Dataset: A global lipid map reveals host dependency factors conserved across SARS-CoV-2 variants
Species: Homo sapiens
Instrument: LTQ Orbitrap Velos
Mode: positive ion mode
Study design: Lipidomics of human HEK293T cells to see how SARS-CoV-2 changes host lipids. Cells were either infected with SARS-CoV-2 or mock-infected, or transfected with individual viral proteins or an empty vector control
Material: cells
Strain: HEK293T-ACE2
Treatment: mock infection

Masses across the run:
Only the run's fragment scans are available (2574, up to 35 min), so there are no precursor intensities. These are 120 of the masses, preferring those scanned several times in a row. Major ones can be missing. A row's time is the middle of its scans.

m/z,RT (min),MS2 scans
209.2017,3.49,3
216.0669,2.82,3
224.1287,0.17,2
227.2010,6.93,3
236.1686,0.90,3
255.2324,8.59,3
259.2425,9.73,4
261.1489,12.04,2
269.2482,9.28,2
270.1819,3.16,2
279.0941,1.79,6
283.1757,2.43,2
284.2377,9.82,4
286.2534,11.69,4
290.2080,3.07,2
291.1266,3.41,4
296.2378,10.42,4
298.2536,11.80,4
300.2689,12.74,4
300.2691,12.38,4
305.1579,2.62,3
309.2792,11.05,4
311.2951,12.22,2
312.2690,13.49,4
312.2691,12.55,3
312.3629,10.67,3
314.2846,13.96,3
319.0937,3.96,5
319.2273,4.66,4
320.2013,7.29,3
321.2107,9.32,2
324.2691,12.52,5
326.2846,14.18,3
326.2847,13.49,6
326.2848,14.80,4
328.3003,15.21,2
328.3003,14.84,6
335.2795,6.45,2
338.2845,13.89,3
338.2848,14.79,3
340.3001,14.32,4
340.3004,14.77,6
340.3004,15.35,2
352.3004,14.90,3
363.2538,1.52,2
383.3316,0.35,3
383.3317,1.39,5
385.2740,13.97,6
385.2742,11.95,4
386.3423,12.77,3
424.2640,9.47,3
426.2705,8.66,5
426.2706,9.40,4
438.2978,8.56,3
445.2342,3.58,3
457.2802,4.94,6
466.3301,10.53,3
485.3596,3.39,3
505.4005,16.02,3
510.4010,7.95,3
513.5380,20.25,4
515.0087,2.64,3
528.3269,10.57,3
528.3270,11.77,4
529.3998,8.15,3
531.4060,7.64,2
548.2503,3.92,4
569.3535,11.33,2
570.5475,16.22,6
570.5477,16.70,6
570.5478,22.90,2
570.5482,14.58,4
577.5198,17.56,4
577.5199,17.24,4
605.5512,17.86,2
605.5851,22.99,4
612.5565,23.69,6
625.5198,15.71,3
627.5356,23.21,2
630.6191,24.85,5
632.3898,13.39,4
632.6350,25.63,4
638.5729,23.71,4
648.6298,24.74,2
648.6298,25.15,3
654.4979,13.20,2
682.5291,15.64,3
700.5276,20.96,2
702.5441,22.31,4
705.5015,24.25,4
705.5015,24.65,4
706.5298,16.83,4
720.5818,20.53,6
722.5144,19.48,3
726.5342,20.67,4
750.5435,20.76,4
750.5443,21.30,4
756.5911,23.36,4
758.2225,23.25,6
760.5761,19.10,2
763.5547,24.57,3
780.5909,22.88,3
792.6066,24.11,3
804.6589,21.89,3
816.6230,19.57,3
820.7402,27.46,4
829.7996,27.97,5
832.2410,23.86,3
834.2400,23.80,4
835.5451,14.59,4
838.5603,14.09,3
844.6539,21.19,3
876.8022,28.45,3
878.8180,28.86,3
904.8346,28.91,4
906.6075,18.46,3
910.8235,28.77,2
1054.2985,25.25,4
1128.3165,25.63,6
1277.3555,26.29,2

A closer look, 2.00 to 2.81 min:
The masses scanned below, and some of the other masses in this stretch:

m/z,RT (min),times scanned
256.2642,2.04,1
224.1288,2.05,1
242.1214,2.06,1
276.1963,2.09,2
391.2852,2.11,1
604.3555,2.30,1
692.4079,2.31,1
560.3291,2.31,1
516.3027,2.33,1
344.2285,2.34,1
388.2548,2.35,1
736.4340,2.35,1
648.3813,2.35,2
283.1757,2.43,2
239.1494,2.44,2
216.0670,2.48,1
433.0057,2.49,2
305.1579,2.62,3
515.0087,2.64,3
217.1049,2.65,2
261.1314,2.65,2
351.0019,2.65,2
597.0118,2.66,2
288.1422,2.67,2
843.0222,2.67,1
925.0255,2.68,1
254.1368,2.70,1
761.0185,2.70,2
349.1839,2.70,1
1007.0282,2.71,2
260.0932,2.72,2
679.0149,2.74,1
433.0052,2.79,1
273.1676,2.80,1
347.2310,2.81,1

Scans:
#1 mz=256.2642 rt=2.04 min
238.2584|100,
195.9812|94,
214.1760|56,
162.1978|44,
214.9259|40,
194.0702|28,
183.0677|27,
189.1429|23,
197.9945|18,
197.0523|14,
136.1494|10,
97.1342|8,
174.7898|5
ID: Best ion formula, uncertain: C16H34NO+. A better scan would help confirm this. Some main peaks are unassigned, so the spectrum may be mixed.

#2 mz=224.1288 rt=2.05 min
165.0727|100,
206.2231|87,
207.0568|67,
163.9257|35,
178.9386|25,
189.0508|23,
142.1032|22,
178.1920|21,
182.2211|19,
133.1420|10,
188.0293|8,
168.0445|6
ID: Best ion formula, uncertain: C12H18NO3+. A better scan would help confirm this. Some main peaks are unassigned, so the spectrum may be mixed.

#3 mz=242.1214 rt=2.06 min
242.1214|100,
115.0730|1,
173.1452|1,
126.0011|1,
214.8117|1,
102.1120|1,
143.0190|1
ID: Best ion formula, uncertain: C12H20NO2S+. A better scan would help confirm this.

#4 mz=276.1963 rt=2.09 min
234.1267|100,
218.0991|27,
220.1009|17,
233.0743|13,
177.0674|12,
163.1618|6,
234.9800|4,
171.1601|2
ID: Best ion formula, uncertain: C17H26NO2+. Some main peaks are unassigned, so the spectrum may be mixed.

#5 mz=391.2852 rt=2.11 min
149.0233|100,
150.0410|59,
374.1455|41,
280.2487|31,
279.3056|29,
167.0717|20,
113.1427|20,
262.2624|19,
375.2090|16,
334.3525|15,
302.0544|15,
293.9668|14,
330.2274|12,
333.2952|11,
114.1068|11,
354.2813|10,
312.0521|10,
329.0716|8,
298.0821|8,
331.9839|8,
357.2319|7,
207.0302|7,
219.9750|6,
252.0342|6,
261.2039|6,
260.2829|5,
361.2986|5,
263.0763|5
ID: Best ion formula, uncertain: C24H39O4+. Some main peaks are unassigned, so the spectrum may be mixed.

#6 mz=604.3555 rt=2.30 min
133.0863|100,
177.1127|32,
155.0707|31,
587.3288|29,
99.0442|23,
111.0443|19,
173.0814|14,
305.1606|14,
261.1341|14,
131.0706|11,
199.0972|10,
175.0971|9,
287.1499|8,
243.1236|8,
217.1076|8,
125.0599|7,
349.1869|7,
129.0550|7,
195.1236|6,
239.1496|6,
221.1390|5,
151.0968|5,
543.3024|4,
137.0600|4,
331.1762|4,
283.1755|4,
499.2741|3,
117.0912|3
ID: Likely formula C26H50O14 ([M+NH4]+, ion C26H54NO14+). Estimated probability 0.78.
Peaks:
  587.3288 C26H51O14+ (loss of NH3)
  543.3024 C24H47O13+ (loss of C2H7NO)
  331.1762 C16H27O7+
  305.1606 C14H25O7+
  287.1499 C14H23O6+
  283.1755 C12H27O7+
  261.1341 C12H21O6+
  243.1236 C12H19O5+
  239.1496 C10H23O6+
  221.1390 C10H21O5+
  217.1076 C10H17O5+
  199.0972 C10H15O4+
  195.1236 C8H19O5+
  177.1127 C8H17O4+
  175.0971 C8H15O4+
  173.0814 C8H13O4+
  155.0707 C8H11O3+
  151.0968 C6H15O4+
  137.0600 C8H9O2+
  133.0863 C6H13O3+
  131.0706 C6H11O3+
  129.0550 C6H9O3+
  125.0599 C7H9O2+
  111.0443 C6H7O2+
  99.0442 C5H7O2+

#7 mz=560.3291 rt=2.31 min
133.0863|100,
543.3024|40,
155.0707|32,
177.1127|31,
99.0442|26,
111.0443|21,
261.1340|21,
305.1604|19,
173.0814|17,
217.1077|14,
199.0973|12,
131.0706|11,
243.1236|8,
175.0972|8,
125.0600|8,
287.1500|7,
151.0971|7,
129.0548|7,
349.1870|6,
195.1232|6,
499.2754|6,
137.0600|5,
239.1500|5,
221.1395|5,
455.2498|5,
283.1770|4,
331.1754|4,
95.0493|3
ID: Likely formula C24H46O13 ([M+NH4]+, ion C24H50NO13+). Estimated probability 0.81.
Peaks:
  543.3024 C24H47O13+ (loss of NH3)
  499.2754 C22H43O12+ (loss of C2H7NO)
  455.2498 C20H39O11+
  305.1604 C14H25O7+
  287.1500 C14H23O6+
  261.1340 C12H21O6+
  243.1236 C12H19O5+
  239.1500 C10H23O6+
  221.1395 C10H21O5+
  217.1077 C10H17O5+
  199.0973 C10H15O4+
  195.1232 C8H19O5+
  177.1127 C8H17O4+
  175.0972 C8H15O4+
  173.0814 C8H13O4+
  155.0707 C8H11O3+
  151.0971 C6H15O4+
  137.0600 C8H9O2+
  133.0863 C6H13O3+
  131.0706 C6H11O3+
  129.0548 C6H9O3+
  125.0600 C7H9O2+
  111.0443 C6H7O2+
  99.0442 C5H7O2+

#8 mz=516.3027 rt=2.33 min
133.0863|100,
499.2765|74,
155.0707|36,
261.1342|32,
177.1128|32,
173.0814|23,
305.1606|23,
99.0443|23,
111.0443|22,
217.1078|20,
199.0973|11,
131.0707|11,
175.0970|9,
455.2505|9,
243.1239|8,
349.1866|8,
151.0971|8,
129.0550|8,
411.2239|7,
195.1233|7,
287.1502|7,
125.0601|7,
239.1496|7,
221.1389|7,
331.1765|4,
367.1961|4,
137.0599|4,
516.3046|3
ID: Likely formula C22H42O12 ([M+NH4]+, ion C22H46NO12+). Estimated probability 0.80.
Possible structures for C22H42O12 [M+NH4]+ (probability):
  OCCOCCOCCOCCOC1COC2C(OCCOCCOCCOCCO)COC12 (0.11)
  O=C(CCCCC(=O)OCCOCCOCCOCCO)OCCOCCOCCOCCO (0.05)
  not listed (0.84)
Peaks:
  516.3046 C22H46NO12+ precursor
  499.2765 C22H43O12+ (loss of NH3)
  455.2505 C20H39O11+ (loss of C2H7NO)
  411.2239 C18H35O10+
  261.1342 C12H21O6+
  243.1239 C12H19O5+
  239.1496 C10H23O6+
  221.1389 C10H21O5+
  217.1078 C10H17O5+
  199.0973 C10H15O4+
  195.1233 C8H19O5+
  177.1128 C8H17O4+
  175.0970 C8H15O4+
  173.0814 C8H13O4+
  155.0707 C8H11O3+
  151.0971 C6H15O4+
  133.0863 C6H13O3+
  131.0707 C6H11O3+
  129.0550 C6H9O3+
  125.0601 C7H9O2+
  111.0443 C6H7O2+
  99.0443 C5H7O2+

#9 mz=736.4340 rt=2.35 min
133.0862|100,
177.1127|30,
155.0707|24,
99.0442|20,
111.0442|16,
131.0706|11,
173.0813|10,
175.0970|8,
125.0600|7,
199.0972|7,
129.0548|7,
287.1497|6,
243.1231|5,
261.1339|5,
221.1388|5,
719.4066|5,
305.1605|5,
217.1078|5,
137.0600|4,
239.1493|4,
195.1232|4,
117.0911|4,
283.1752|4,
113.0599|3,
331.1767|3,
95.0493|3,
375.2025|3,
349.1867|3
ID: Best ion formula, uncertain: C32H66NO17+. Estimated probability 0.57.
Peaks:
  719.4066 C32H63O17+ (loss of NH3)
  305.1605 C14H25O7+
  287.1497 C14H23O6+
  261.1339 C12H21O6+
  243.1231 C12H19O5+
  221.1388 C10H21O5+
  217.1078 C10H17O5+
  199.0972 C10H15O4+
  177.1127 C8H17O4+
  175.0970 C8H15O4+
  173.0813 C8H13O4+
  155.0707 C8H11O3+
  137.0600 C8H9O2+
  133.0862 C6H13O3+
  131.0706 C6H11O3+
  129.0548 C6H9O3+
  125.0600 C7H9O2+
  111.0442 C6H7O2+
  99.0442 C5H7O2+

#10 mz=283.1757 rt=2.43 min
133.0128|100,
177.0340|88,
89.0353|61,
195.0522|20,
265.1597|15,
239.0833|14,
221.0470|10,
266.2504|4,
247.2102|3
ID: Ion formula C12H27O7+; adduct and structure open. A better scan would help confirm this. Some main peaks are unassigned, so the spectrum may be mixed.

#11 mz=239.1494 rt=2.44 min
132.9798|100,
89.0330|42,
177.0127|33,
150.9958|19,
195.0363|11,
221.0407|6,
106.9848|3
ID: Ion formula C10H23O6+; adduct and structure open. A better scan would help confirm this. Some main peaks are unassigned, so the spectrum may be mixed.

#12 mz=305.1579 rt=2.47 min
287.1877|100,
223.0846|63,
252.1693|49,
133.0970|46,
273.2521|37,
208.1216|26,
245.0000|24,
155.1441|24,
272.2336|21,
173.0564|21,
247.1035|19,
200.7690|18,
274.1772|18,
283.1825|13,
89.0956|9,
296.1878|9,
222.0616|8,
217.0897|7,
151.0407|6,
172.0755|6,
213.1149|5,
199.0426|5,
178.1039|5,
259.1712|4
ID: Ion formula C12H26NaO7+; adduct and structure open. Another ion of the same compound would help confirm this. Some main peaks are unassigned, so the spectrum may be mixed.

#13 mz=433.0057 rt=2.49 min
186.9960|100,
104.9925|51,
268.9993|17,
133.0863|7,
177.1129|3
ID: Reads as salt cluster ion (C10H15O10Na6+). Estimated probability 0.87.

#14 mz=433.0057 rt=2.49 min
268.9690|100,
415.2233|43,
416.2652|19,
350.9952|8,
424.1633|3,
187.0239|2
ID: Reads as salt cluster ion (C10H15O10Na6+). A better scan would help confirm this. Estimated probability 0.85.

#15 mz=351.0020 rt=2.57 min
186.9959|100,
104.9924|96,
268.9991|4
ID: Reads as salt cluster ion (C8H12O8Na5+). Estimated probability 0.97.

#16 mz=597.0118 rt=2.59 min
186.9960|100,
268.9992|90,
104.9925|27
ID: Reads as salt cluster ion (C14H21O14Na8+). Estimated probability 0.94.

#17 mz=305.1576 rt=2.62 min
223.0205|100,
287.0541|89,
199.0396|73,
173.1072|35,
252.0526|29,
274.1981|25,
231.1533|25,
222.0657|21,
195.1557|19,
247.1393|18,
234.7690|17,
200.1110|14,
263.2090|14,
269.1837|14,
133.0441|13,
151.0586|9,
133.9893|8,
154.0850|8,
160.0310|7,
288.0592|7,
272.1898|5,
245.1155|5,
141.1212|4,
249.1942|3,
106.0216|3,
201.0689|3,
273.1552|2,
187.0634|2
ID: Ion formula C12H26NaO7+; adduct and structure open. Another ion of the same compound would help confirm this. Some main peaks are unassigned, so the spectrum may be mixed.

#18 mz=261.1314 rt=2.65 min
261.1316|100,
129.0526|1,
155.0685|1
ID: Best ion formula, uncertain: C10H22NaO6+. Estimated probability 0.81.
Peaks:
  261.1316 C10H22NaO6+ precursor
  155.0685 C6H12NaO3+
  129.0526 C4H10NaO3+

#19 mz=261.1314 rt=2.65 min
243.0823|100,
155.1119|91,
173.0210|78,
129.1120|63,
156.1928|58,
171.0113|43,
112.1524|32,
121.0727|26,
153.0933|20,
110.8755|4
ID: Best ion formula, uncertain: C10H22NaO6+. A better scan would help confirm this. Some main peaks are unassigned, so the spectrum may be mixed.

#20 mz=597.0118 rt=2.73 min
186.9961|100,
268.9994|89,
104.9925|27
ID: Reads as salt cluster ion (C14H21O14Na8+). Estimated probability 0.94.

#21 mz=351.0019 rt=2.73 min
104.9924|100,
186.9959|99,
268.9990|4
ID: Reads as salt cluster ion (C8H12O8Na5+). Estimated probability 0.97.

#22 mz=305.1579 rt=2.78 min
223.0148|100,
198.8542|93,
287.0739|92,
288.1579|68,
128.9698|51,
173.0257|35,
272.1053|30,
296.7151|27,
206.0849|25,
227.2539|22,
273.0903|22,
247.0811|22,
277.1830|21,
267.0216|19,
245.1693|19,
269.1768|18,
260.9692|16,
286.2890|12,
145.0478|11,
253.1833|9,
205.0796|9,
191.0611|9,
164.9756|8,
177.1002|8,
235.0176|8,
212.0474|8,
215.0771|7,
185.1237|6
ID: Ion formula C12H26NaO7+; adduct and structure open. Another ion of the same compound would help confirm this. Some main peaks are unassigned, so the spectrum may be mixed.

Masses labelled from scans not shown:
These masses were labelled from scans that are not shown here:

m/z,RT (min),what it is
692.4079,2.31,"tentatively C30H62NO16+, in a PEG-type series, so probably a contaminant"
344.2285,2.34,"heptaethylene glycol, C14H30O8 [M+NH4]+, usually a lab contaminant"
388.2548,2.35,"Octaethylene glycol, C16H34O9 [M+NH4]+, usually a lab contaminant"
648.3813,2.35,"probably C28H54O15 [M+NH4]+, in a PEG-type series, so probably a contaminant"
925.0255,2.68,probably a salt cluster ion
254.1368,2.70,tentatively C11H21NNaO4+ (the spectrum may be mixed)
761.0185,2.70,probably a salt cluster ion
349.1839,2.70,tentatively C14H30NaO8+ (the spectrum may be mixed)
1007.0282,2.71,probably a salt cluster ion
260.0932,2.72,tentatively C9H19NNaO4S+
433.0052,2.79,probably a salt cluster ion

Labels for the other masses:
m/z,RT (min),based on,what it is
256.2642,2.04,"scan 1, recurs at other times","tentatively C16H34NO+ (the spectrum may be mixed) (perhaps background, or a peak's tail)"
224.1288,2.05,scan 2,tentatively C12H18NO3+ (the spectrum may be mixed)
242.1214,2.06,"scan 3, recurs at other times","tentatively C12H20NO2S+ (perhaps background, or a peak's tail)"
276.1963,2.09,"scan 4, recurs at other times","tentatively C17H26NO2+ (the spectrum may be mixed) (perhaps background, or a peak's tail)"
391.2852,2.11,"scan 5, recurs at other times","tentatively C24H39O4+ (the spectrum may be mixed) (perhaps background, or a peak's tail)"
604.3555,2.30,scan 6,"probably C26H50O14 [M+NH4]+, in a PEG-type series, so probably a contaminant"
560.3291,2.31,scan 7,"probably C24H46O13 [M+NH4]+, in a PEG-type series, so probably a contaminant"
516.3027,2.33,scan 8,"probably C22H42O12 [M+NH4]+, in a PEG-type series, so probably a contaminant"
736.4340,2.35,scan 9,"tentatively C32H66NO17+, in a PEG-type series, so probably a contaminant"
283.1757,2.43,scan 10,probably C12H27O7+ (the spectrum may be mixed)
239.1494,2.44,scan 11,probably C10H23O6+ (the spectrum may be mixed)
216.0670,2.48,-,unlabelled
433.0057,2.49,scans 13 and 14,probably a salt cluster ion
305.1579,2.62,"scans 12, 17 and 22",probably C12H26NaO7+ (the spectrum may be mixed)
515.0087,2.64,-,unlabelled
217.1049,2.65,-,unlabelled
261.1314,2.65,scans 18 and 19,tentatively C10H22NaO6+
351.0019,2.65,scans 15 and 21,probably a salt cluster ion
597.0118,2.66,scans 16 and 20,probably a salt cluster ion
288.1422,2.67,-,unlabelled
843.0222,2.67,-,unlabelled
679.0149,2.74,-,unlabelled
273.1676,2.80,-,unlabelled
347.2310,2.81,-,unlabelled